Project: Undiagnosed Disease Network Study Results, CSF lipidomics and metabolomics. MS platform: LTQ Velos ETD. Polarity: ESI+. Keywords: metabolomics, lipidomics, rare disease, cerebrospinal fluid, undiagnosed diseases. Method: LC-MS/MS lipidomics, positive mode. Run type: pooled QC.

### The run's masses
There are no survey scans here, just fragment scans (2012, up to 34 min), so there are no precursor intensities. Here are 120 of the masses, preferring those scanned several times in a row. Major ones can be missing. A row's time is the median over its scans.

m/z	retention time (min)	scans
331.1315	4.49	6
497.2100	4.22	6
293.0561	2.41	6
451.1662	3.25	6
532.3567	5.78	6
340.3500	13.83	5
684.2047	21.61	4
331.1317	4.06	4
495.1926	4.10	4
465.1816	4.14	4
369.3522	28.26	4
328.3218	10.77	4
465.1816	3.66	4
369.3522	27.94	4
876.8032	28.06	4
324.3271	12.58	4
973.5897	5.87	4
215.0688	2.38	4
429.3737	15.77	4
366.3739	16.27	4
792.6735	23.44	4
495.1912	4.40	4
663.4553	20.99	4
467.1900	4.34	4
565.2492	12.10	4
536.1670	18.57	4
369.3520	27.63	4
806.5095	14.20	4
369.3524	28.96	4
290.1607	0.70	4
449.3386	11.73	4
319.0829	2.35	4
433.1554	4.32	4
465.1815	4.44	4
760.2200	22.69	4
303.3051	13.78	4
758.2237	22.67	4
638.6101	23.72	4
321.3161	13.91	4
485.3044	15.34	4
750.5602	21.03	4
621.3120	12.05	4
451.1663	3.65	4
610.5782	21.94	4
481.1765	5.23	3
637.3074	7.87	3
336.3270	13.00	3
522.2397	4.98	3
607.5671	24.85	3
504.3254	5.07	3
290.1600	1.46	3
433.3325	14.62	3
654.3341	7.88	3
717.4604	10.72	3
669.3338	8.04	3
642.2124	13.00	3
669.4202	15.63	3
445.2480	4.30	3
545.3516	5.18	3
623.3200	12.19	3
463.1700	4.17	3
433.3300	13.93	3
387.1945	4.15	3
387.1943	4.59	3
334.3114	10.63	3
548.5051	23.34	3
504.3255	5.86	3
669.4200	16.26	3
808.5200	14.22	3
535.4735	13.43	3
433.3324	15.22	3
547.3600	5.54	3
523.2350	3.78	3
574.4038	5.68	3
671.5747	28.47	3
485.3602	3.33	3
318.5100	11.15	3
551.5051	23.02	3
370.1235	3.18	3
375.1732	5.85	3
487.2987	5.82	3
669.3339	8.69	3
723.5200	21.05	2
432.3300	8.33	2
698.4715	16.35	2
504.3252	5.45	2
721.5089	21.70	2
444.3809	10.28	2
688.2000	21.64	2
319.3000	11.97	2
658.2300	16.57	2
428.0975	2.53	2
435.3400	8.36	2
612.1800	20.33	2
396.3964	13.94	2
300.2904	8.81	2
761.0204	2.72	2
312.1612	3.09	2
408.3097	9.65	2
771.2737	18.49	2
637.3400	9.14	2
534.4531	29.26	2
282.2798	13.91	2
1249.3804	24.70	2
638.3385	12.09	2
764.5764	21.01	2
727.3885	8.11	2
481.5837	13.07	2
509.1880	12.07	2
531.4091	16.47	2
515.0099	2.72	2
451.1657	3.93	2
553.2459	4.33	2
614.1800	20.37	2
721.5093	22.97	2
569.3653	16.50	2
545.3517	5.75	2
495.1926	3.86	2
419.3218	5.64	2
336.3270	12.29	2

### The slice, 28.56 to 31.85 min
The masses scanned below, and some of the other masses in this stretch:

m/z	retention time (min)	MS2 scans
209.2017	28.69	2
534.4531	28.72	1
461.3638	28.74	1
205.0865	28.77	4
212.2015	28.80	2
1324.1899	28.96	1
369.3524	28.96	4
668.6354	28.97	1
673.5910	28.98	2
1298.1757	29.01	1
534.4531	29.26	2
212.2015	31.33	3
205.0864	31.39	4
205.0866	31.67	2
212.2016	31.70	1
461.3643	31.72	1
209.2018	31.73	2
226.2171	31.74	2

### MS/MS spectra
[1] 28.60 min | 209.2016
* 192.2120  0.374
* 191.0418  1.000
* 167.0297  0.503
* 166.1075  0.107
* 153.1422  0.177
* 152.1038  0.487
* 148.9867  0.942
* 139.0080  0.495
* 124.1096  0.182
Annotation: Composition C13H25N2+; not identified further. A better scan would help confirm this.

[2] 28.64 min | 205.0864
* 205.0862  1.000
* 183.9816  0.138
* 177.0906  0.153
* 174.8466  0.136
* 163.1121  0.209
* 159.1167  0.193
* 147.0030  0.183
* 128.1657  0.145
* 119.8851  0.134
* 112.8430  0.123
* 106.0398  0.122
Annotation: Best ion formula, uncertain: C12H13O3+. A better scan would help confirm this.

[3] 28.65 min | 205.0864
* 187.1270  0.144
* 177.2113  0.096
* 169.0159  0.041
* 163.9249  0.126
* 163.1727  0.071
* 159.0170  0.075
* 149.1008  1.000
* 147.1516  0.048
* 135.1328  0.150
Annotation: Best ion formula, uncertain: C12H13O3+. A better scan would help confirm this. Much of the strong signal is not assigned to this ion.

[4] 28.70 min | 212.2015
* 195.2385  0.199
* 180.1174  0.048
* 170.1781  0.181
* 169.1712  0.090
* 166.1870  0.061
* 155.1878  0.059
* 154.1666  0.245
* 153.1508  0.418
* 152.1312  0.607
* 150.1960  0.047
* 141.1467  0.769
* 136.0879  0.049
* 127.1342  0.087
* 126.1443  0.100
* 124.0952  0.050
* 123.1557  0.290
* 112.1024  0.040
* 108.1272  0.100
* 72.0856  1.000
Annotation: Best ion formula, uncertain: C13H26NO+.

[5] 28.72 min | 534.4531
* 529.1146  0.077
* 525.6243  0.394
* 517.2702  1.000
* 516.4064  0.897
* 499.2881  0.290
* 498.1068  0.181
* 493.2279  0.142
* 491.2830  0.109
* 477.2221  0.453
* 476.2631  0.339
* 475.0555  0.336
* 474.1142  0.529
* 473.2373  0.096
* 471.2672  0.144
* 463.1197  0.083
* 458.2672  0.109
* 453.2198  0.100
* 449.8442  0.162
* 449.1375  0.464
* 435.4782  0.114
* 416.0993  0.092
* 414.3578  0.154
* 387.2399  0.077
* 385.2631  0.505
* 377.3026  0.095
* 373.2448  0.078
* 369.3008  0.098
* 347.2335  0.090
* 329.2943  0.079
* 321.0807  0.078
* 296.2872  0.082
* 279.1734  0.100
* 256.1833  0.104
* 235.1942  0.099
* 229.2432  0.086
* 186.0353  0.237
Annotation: Best ion formula, uncertain: C33H60NO4+.

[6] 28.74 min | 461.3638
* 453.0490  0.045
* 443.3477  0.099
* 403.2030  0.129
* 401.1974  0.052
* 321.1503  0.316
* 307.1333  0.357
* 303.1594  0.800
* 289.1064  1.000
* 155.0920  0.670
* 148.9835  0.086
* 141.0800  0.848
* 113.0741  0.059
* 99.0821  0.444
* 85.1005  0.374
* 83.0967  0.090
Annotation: Best ion formula, uncertain: C29H49O4+. Another ion of the same compound would help confirm this. Much of the strong signal is not assigned to this ion.

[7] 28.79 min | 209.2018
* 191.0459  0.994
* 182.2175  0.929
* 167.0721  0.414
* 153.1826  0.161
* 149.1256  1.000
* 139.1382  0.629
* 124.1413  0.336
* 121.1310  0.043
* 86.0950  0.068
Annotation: Best ion formula, uncertain: C13H25N2+. A better scan would help confirm this.

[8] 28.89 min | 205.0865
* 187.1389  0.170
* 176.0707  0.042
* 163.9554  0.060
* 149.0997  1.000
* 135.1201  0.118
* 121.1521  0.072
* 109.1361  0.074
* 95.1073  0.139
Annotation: Best ion formula, uncertain: C12H13O3+. Much of the strong signal is not assigned to this ion.

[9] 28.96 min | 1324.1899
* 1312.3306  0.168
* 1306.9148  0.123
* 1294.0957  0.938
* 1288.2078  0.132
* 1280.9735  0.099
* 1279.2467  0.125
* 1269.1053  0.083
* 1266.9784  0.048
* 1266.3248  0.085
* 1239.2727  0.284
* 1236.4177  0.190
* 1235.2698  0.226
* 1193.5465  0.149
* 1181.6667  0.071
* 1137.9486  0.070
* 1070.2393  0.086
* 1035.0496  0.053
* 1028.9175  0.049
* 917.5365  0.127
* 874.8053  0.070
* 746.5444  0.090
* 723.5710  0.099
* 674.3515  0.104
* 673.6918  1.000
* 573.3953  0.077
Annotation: Best ion formula, uncertain: C90H156NaO4+. Another ion of the same compound would help confirm this.

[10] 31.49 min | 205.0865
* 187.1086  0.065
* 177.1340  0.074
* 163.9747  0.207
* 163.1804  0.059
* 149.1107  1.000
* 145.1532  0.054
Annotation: Best ion formula, uncertain: C12H13O3+. A better scan would help confirm this. Much of the strong signal is not assigned to this ion.

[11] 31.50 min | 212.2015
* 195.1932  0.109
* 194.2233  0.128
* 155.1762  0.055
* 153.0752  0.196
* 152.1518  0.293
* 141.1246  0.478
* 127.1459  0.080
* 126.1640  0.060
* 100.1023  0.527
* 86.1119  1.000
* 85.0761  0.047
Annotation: Best ion formula, uncertain: C13H26NO+. A better scan would help confirm this. Much of the strong signal is not assigned to this ion.

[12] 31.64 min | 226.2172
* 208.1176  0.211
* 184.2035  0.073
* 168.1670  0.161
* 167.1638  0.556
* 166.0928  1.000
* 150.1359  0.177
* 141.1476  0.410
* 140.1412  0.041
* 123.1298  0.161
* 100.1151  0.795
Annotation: Best ion formula, uncertain: C14H28NO+. A better scan would help confirm this. Much of the strong signal is not assigned to this ion.

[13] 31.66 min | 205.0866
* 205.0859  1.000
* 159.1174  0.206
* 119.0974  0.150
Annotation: Best ion formula, uncertain: C12H13O3+. A better scan would help confirm this.

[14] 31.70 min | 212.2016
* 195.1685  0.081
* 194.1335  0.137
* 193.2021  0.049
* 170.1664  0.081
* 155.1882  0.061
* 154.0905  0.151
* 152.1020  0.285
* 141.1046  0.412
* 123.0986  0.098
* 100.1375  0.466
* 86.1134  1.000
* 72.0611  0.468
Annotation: Best ion formula, uncertain: C13H26NO+. A better scan would help confirm this. Much of the strong signal is not assigned to this ion.

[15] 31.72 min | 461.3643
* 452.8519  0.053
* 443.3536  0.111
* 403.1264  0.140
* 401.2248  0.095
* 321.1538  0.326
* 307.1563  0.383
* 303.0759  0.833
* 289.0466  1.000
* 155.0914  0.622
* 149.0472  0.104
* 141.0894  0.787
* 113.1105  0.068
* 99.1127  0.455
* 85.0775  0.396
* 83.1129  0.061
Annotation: Best ion formula, uncertain: C29H49O4+. This spectrum alone may not be enough to confirm it. Much of the strong signal is not assigned to this ion.

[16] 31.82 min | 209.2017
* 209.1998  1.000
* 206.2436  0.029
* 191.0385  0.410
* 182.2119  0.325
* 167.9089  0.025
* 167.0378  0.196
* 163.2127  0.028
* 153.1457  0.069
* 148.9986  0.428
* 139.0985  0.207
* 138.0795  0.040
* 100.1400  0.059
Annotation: Best ion formula, uncertain: C13H25N2+. A better scan would help confirm this.

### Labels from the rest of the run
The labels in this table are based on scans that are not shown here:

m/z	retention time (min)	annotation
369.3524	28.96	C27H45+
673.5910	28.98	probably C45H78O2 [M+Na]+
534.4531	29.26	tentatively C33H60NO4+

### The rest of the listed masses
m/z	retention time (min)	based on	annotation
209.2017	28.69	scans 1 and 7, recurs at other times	probably C13H25N2+ (perhaps background, or a peak's tail)
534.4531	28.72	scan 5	tentatively C33H60NO4+
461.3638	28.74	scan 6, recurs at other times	tentatively C29H49O4+ (the spectrum may be mixed) (perhaps background, or a peak's tail)
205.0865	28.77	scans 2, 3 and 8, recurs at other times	tentatively C12H13O3+ (perhaps background, or a peak's tail)
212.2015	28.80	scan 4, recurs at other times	tentatively C13H26NO+ (perhaps background, or a peak's tail)
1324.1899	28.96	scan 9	tentatively C90H156NaO4+
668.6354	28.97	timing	probably [M+NH4]+ of the molecule that gives 673.5910 (C45H78O2)
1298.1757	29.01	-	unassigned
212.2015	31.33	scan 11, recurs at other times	tentatively C13H26NO+ (the spectrum may be mixed) (perhaps background, or a peak's tail)
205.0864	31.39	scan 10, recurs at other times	tentatively C12H13O3+ (the spectrum may be mixed) (perhaps background, or a peak's tail)
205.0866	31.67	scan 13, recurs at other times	tentatively C12H13O3+ (perhaps background, or a peak's tail)
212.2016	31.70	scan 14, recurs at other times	tentatively C13H26NO+ (the spectrum may be mixed) (perhaps background, or a peak's tail)
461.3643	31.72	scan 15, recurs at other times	tentatively C29H49O4+ (the spectrum may be mixed) (perhaps background, or a peak's tail)
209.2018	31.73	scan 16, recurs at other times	tentatively C13H25N2+ (perhaps background, or a peak's tail)
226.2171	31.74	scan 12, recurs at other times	tentatively C14H28NO+ (the spectrum may be mixed) (perhaps background, or a peak's tail)

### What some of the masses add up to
- At 28.98 min, 2 masses probably come from one molecule, C45H78O2: 673.5910 [M+Na]+ and 668.6354 [M+NH4]+.